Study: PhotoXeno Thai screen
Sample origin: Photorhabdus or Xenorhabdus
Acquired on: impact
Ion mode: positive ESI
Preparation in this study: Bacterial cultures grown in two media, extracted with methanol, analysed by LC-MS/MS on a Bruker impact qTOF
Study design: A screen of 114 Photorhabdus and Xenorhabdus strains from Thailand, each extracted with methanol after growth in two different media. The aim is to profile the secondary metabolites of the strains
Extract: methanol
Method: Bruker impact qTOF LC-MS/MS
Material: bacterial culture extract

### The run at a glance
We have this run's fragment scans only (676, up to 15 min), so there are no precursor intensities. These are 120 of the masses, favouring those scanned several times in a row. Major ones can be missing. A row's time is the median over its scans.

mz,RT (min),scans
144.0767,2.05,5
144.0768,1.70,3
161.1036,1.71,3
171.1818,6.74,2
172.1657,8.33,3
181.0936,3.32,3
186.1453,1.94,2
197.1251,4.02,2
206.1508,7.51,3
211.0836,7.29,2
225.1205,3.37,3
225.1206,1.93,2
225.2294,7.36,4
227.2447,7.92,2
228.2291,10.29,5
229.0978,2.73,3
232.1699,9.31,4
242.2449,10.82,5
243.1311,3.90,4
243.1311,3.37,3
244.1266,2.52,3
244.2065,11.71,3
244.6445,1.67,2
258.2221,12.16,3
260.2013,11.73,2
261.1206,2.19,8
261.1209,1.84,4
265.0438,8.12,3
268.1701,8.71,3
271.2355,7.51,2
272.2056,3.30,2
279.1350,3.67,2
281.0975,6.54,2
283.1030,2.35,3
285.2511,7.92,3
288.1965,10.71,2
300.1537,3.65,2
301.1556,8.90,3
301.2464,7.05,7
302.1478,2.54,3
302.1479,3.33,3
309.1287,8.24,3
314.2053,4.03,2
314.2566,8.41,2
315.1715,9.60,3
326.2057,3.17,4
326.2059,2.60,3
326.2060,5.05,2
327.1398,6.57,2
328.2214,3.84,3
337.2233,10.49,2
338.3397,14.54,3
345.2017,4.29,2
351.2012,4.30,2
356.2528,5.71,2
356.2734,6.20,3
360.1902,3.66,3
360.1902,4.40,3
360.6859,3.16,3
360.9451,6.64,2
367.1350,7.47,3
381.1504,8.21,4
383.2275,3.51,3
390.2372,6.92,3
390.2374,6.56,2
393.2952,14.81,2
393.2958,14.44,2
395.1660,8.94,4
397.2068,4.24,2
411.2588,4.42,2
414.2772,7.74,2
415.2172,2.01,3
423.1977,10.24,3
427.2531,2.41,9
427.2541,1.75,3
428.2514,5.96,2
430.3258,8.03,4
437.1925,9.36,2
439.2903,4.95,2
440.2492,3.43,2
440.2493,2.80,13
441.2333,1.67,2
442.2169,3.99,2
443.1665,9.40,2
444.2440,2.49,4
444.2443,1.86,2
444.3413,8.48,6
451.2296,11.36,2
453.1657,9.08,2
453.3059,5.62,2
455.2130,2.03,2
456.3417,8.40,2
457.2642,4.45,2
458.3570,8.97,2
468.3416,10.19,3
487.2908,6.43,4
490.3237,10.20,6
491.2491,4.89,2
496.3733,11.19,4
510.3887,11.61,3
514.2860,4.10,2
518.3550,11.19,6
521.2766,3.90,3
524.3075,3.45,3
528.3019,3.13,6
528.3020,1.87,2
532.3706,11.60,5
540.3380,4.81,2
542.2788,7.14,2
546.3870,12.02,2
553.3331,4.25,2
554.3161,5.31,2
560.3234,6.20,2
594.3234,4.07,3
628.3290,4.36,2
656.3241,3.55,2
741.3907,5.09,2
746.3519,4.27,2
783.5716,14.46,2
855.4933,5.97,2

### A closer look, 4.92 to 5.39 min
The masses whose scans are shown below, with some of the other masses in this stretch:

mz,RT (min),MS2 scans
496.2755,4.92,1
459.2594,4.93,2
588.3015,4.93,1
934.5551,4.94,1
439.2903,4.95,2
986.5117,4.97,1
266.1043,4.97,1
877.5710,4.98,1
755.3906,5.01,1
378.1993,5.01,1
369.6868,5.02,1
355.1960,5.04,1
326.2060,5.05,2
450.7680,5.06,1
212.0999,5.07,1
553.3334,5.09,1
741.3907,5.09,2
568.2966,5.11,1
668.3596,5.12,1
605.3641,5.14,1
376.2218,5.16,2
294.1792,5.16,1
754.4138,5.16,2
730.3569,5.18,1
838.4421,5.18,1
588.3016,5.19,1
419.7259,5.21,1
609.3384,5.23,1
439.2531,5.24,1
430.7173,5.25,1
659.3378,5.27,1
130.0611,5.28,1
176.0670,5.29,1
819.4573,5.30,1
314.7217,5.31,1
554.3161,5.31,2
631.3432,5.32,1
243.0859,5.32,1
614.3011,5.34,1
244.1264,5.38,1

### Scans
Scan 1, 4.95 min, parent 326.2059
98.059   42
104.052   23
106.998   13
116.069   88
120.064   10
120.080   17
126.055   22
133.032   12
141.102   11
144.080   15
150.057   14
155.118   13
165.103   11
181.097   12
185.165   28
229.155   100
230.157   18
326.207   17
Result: Best ion formula, uncertain: C16H28N3O4+. This scan alone may not settle the call.
Annotated peaks:
98.059 C5H8NO+
116.069 C5H10NO2+
120.064 C4H10NO3+
126.055 C6H8NO2+
141.102 C7H13N2O+
144.080 C10H10N+
155.118 C8H15N2O+
165.103 C9H13N2O+
181.097 C9H13N2O2+
185.165 C10H21N2O+
229.155 C11H21N2O3+ (C5H7NO lost)
326.207 precursor

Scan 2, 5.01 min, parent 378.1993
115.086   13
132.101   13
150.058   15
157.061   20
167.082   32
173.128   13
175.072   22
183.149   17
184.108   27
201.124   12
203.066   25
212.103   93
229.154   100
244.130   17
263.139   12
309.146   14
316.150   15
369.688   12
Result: Best ion formula, uncertain: C19H28N3O5+. This scan alone may not settle the call.
Annotated peaks:
115.086 C5H11N2O+
132.101 C6H14NO2+
157.061 C6H9N2O3+
167.082 C8H11N2O2+
173.128 C8H17N2O2+
175.072 C6H11N2O4+
183.149 C10H19N2O+
184.108 C8H14N3O2+
201.124 C9H17N2O3+
203.066 C7H11N2O5+
212.103 C9H14N3O3+
229.154 C11H21N2O3+
263.139 C14H19N2O3+
316.150 C18H22NO4+ (CH6N2O lost)

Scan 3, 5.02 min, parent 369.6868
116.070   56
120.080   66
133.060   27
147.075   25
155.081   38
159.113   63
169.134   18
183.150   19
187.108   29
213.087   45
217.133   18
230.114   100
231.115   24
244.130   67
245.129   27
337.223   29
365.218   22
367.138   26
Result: Fragments with one fitting formula: 116.070 C5H10NO2+.

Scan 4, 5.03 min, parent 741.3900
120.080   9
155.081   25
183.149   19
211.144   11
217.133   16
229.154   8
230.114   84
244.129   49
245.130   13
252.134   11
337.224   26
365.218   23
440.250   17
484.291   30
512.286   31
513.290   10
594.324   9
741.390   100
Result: Tentatively CCC(C)C(NC(=O)C1CCCN1C(=O)CNC(=O)C1CCCN1C(=O)C(N)Cc1ccccc1)C(=O)N1CCCC1C(=O)NC(CC(N)=O)C(=O)O or a related isomer (C36H52N8O9, [M+H]+).
Chance of each structure for C36H52N8O9 [M+H]+:
15% CCC(C)C(NC(=O)C1CCCN1C(=O)CNC(=O)C1CCCN1C(=O)C(N)Cc1ccccc1)C(=O)N1CCCC1C(=O)NC(CC(N)=O)C(=O)O
85% not listed
Annotated peaks:
155.081 C7H11N2O2+
183.149 C10H19N2O+
211.144 C11H19N2O2+
217.133 C13H17N2O+
229.154 C11H21N2O3+
741.390 precursor

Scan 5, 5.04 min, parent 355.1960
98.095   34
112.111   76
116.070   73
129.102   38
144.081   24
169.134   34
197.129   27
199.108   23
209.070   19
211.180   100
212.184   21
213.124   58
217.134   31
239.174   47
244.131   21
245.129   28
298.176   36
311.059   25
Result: Best ion formula, uncertain: C21H27N2O3+. This scan alone may not settle the call.
Annotated peaks:
98.095 C6H12N+
112.111 C7H14N+
116.070 C5H10NO2+
129.102 C6H13N2O+
144.081 C10H10N+
169.134 C9H17N2O+
197.129 C10H17N2O2+
199.108 C9H15N2O3+
209.070 C13H9N2O+
213.124 C10H17N2O3+
217.134 C13H17N2O+
239.174 C13H23N2O2+
244.131 C15H18NO2+
298.176 C19H24NO2+ (C2H3NO lost)

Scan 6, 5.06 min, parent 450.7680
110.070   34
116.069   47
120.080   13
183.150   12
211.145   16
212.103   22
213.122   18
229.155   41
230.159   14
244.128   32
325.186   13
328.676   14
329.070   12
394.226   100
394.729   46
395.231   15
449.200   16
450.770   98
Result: Fragments with one fitting formula: 116.069 C5H10NO2+.

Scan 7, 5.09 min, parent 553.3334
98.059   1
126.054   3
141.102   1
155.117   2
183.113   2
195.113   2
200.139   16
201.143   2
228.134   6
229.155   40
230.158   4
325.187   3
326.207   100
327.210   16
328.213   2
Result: Tentatively CCC(C)C(NC(=O)C(N)CC(N)=O)C(=O)N1CCCC1C(=O)N1CCCC1C(=O)NC(CC(C)C)C(=O)O or a related isomer (C26H44N6O7, [M+H]+). Class: Polypeptides. This scan alone may not settle the call.
Annotated peaks:
200.139 C9H18N3O2+
228.134 C10H18N3O3+

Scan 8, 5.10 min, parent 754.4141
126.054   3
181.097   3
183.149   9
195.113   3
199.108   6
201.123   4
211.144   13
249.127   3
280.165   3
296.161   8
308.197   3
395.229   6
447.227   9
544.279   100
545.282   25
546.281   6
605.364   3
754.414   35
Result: Ion C35H60N7O9S+, likely [M+H]+ of C35H59N7O9S; structure open.
Chance of each structure for C35H59N7O9S [M+H]+:
11% CCC(C)C(NC(=O)C1CCCN1)C(=O)N1CCCC1C(=O)N1CCCC1C(=O)NC(C(=O)NC(C(=O)NC(CCSC)C(=O)O)C(C)C)C(C)O (in silico)
89% not listed
Annotated peaks:
183.149 C10H19N2O+
199.108 C9H15N2O3+
211.144 C11H19N2O2+
754.414 precursor

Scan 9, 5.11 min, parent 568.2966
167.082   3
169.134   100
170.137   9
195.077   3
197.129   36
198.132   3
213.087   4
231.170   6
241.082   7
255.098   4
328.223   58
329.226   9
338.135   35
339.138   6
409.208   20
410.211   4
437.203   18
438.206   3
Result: Ion C26H42N5O9+, likely [M+H]+ of C26H41N5O9; structure open. Class: Polypeptides.
Annotated peaks:
169.134 C9H17N2O+
197.129 C10H17N2O2+
213.087 C9H13N2O4+
338.135 C15H20N3O6+

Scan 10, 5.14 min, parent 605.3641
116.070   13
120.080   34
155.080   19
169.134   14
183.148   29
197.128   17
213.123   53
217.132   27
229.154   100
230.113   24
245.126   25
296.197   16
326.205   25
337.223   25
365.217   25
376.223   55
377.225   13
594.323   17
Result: Fragments with one fitting formula: 116.070 C5H10NO2+.

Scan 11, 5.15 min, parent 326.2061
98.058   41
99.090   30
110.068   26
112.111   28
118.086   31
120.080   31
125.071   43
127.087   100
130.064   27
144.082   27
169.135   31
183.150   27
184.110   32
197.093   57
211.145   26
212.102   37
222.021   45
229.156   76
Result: Ion C16H28N3O4+, likely [M+H]+ of C16H27N3O4; structure open. This scan alone may not settle the call.
Annotated peaks:
98.058 C5H8NO+
99.090 C5H11N2+
112.111 C7H14N+
118.086 C5H12NO2+
125.071 C6H9N2O+
127.087 C6H11N2O+
130.064 C9H8N+
169.135 C9H17N2O+
183.150 C10H19N2O+
184.110 C13H14N+
197.093 C14H13O+
211.145 C11H19N2O2+
212.102 C9H14N3O3+

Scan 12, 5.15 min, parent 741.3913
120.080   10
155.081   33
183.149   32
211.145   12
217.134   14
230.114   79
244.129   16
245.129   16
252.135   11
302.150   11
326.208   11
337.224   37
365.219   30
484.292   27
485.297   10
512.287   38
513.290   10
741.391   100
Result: Tentatively CCC(C)C(NC(=O)C1CCCN1C(=O)CNC(=O)C1CCCN1C(=O)C(N)Cc1ccccc1)C(=O)N1CCCC1C(=O)NC(CC(N)=O)C(=O)O or a related isomer (C36H52N8O9, [M+H]+).
Annotated peaks:
155.081 C7H11N2O2+
183.149 C10H19N2O+
217.134 C13H17N2O+
741.391 precursor

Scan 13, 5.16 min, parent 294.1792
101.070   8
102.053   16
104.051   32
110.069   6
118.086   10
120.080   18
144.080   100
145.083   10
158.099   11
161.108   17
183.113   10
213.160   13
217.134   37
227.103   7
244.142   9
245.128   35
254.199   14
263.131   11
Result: Fragments with one fitting formula: 118.086 C5H12NO2+, 102.053 C4H8NO2+, 101.070 C4H9N2O+. Formula candidates: C15H24N3O3+, score 0.32.

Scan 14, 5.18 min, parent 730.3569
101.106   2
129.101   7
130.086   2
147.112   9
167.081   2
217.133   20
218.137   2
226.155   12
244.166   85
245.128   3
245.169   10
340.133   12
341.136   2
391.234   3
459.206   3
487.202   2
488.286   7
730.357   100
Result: Ion C35H52N7O8S+, likely [M+H]+ of C35H51N7O8S; structure open.
Chance of each structure for C35H51N7O8S [M+H]+:
23% CSCCC(NC(=O)C1CCC(=O)N1)C(=O)N1CCCC1C(=O)NC(Cc1ccccc1)C(=O)N1CCCC1C(=O)NC(CCCCN)C(=O)O (in silico)
77% not listed
Annotated peaks:
129.101 C6H13N2O+
147.112 C6H15N2O2+
226.155 C11H20N3O2+
730.357 precursor

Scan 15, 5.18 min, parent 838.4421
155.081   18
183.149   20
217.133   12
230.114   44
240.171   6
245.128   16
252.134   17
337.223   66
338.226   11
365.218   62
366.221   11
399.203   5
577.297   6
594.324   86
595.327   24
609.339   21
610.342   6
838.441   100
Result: Tentatively CCC(C)C(NC(=O)C1CCCN1C(=O)CNC(=O)C1CCCN1C(=O)C(Cc1ccccc1)NC(=O)C1CCCN1)C(=O)N1CCCC1C(=O)NC(CC(N)=O)C(=O)O or a related isomer (C41H59N9O10, [M+H]+). Class: Peptidomimetics.
Annotated peaks:
155.081 C7H11N2O2+
183.149 C10H19N2O+
217.133 C13H17N2O+
838.441 precursor

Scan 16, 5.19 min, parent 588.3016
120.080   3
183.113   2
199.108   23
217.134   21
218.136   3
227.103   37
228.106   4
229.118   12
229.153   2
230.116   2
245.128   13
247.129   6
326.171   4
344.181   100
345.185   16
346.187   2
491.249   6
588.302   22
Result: Ion C29H42N5O8+, likely [M+H]+ of C29H41N5O8; structure open. Class: Polypeptides.
Chance of each structure for C29H41N5O8 [M+H]+:
18% CC(C)C(NC(=O)C(CCC(=O)O)NC(=O)C1CCCN1C(=O)C(Cc1ccccc1)NC(=O)C1CCCN1)C(=O)O (in silico)
3% CC(C)C(NC(=O)C(CCC(=O)O)NC(=O)C1CCCN1C(=O)C1CCCN1C(=O)C(N)Cc1ccccc1)C(=O)O (in silico)
79% not listed
Annotated peaks:
199.108 C9H15N2O3+
217.134 C13H17N2O+
229.118 C10H17N2O4+
491.249 C24H35N4O7+ (C5H7NO lost)
588.302 precursor

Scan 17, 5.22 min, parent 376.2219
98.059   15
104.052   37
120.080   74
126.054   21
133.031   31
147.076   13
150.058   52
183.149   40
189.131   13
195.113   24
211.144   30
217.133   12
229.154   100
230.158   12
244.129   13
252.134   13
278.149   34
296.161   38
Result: Best ion formula, uncertain: C20H30N3O4+.
Chance of each structure for C20H29N3O4 [M+H]+:
38% Phe-Pro-Ile, CCC(C)C(NC(=O)C1CCCN1C(=O)C(N)Cc1ccccc1)C(=O)O
8% CC(C)C(NC(=O)C1CCN(C(=O)C(N)Cc2ccccc2)CC1)C(=O)O
54% not listed
Annotated peaks:
98.059 C5H8NO+
126.054 C6H8NO2+
147.076 C5H11N2O3+
183.149 C10H19N2O+
195.113 C10H15N2O2+
211.144 C11H19N2O2+
217.133 C13H17N2O+
229.154 C11H21N2O3+

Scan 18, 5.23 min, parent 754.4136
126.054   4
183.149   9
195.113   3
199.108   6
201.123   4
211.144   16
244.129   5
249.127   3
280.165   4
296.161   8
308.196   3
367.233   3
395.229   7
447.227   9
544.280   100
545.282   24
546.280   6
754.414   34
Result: Ion C35H60N7O9S+, likely [M+H]+ of C35H59N7O9S; structure open.
Chance of each structure for C35H59N7O9S [M+H]+:
11% CCC(C)C(NC(=O)C1CCCN1)C(=O)N1CCCC1C(=O)N1CCCC1C(=O)NC(C(=O)NC(C(=O)NC(CCSC)C(=O)O)C(C)C)C(C)O (in silico)
89% not listed
Annotated peaks:
126.054 C6H8NO2+
183.149 C10H19N2O+
199.108 C9H15N2O3+
201.123 C9H17N2O3+
211.144 C11H19N2O2+
754.414 precursor

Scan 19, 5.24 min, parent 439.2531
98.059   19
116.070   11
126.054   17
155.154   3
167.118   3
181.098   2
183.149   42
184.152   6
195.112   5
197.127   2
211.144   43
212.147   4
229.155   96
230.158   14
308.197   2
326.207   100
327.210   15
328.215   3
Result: Ion C21H35N4O6+, likely [M+H]+ of C21H34N4O6; structure open. This scan alone may not settle the call.
Annotated peaks:
98.059 C5H8NO+
116.070 C5H10NO2+
126.054 C6H8NO2+
183.149 C10H19N2O+
195.112 C10H15N2O2+
211.144 C11H19N2O2+
326.207 C16H28N3O4+

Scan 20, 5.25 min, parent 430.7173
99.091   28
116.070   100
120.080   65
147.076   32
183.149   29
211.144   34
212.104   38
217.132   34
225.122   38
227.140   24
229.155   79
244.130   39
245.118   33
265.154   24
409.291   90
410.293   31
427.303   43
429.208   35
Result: Fragments with one fitting formula: 116.070 C5H10NO2+, 99.091 C5H11N2+.

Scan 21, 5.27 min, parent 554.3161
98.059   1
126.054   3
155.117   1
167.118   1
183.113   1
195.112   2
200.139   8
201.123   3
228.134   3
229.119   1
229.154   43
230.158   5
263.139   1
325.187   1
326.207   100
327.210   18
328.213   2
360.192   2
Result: Ion C26H44N5O8+, likely [M+H]+ of C26H43N5O8; structure open. Class: Polypeptides.
Chance of each structure for C26H43N5O8 [M+H]+:
8% CCC(C)C(NC(=O)C1CCCN1C(=O)C1CCCN1C(=O)C(NC(=O)C(N)CC(=O)O)C(C)CC)C(=O)O (in silico)
3% CCC(C)C(NC(=O)C(N)CC(=O)O)C(=O)N1CCCC1C(=O)N1CCCC1C(=O)NC(CC(C)C)C(=O)O (in silico)
89% not listed
Annotated peaks:
200.139 C9H18N3O2+
229.154 C11H21N2O3+

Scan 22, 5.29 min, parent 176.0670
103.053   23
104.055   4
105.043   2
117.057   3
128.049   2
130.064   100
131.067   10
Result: Tentatively Indole-3-acetic acid, O=C(O)Cc1c[nH]c2ccccc12 (C10H9NO2, [M+H]+). Class: Indoles and derivatives.
Chance of each structure for C10H9NO2 [M+H]+:
62% Indole-3-acetic acid, O=C(O)Cc1c[nH]c2ccccc12
38% not listed
Annotated peaks:
103.053 C8H7+ (C2H3NO2 lost)
130.064 C9H8N+ (CH2O2 lost)

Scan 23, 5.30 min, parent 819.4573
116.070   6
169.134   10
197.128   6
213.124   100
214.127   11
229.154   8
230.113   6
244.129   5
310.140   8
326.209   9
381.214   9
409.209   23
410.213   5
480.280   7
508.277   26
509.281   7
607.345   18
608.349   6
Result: Best ion formula, uncertain: C39H63N8O11+.
Annotated peaks:
116.070 C5H10NO2+
169.134 C9H17N2O+
197.128 C10H17N2O2+
229.154 C11H21N2O3+

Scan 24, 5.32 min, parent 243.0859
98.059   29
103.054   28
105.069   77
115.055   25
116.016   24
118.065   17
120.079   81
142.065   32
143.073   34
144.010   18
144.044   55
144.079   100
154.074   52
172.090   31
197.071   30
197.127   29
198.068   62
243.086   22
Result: The ion is C12H11N4O2+. This scan alone may not settle the call.

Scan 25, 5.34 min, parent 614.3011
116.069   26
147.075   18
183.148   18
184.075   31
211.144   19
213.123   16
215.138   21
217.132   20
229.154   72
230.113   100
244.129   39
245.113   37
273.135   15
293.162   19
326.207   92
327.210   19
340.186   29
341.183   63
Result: Fragments with one fitting formula: 116.069 C5H10NO2+.

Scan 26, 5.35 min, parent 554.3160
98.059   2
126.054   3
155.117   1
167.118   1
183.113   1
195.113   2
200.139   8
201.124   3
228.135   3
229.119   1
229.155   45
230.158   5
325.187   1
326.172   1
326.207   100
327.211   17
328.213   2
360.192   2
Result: Ion C26H44N5O8+, likely [M+H]+ of C26H43N5O8; structure open. Class: Polypeptides.
Chance of each structure for C26H43N5O8 [M+H]+:
8% CCC(C)C(NC(=O)C1CCCN1C(=O)C1CCCN1C(=O)C(NC(=O)C(N)CC(=O)O)C(C)CC)C(=O)O (in silico)
3% CCC(C)C(NC(=O)C(N)CC(=O)O)C(=O)N1CCCC1C(=O)N1CCCC1C(=O)NC(CC(C)C)C(=O)O (in silico)
89% not listed
Annotated peaks:
200.139 C9H18N3O2+
229.155 C11H21N2O3+

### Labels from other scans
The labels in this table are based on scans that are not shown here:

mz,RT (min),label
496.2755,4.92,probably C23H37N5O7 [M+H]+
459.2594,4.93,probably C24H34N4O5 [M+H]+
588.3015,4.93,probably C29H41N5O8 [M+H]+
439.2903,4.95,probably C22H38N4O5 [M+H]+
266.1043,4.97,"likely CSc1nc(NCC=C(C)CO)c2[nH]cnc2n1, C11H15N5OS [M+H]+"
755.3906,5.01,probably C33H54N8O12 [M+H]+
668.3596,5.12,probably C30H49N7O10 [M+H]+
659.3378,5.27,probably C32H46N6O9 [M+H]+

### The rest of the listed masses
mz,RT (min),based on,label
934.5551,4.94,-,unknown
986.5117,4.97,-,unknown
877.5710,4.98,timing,probably [2M+H]+ of the molecule that gives 439.2903 (C22H38N4O5)
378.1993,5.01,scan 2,tentatively C19H28N3O5+
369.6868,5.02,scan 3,unknown
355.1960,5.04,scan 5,tentatively C21H27N2O3+
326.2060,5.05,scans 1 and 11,probably C16H27N3O4 [M+H]+
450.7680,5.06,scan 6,unknown
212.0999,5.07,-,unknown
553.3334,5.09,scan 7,"tentatively CCC(C)C(NC(=O)C(N)CC(N)=O)C(=O)N1CCCC1C(=O)N1CCCC1C(=O)NC(CC(C)C)C(=O)O or an isomer, C26H44N6O7 [M+H]+"
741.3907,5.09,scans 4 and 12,"tentatively CCC(C)C(NC(=O)C1CCCN1C(=O)CNC(=O)C1CCCN1C(=O)C(N)Cc1ccccc1)C(=O)N1CCCC1C(=O)NC(CC(N)=O)C(=O)O or an isomer, C36H52N8O9 [M+H]+"
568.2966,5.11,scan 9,probably C26H41N5O9 [M+H]+
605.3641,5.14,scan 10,unknown
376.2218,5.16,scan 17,tentatively C20H30N3O4+
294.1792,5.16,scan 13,unknown
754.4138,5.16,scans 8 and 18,probably C35H59N7O9S [M+H]+
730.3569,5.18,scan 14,probably C35H51N7O8S [M+H]+
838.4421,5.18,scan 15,"tentatively CCC(C)C(NC(=O)C1CCCN1C(=O)CNC(=O)C1CCCN1C(=O)C(Cc1ccccc1)NC(=O)C1CCCN1)C(=O)N1CCCC1C(=O)NC(CC(N)=O)C(=O)O or an isomer, C41H59N9O10 [M+H]+"
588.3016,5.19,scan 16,probably C29H41N5O8 [M+H]+
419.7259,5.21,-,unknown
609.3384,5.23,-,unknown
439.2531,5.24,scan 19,probably C21H34N4O6 [M+H]+
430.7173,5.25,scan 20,unknown
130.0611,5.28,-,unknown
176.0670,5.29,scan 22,"tentatively Indole-3-acetic acid, C10H9NO2 [M+H]+"
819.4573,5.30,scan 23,tentatively C39H63N8O11+
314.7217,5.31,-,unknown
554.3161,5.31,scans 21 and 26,probably C26H43N5O8 [M+H]+
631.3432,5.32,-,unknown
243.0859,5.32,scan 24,probably C12H11N4O2+
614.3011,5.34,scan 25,unknown
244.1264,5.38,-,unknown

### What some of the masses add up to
- At 4.95 min, 2 masses probably come from one molecule, C22H38N4O5: 439.2903 [M+H]+ and 877.5710 [2M+H]+.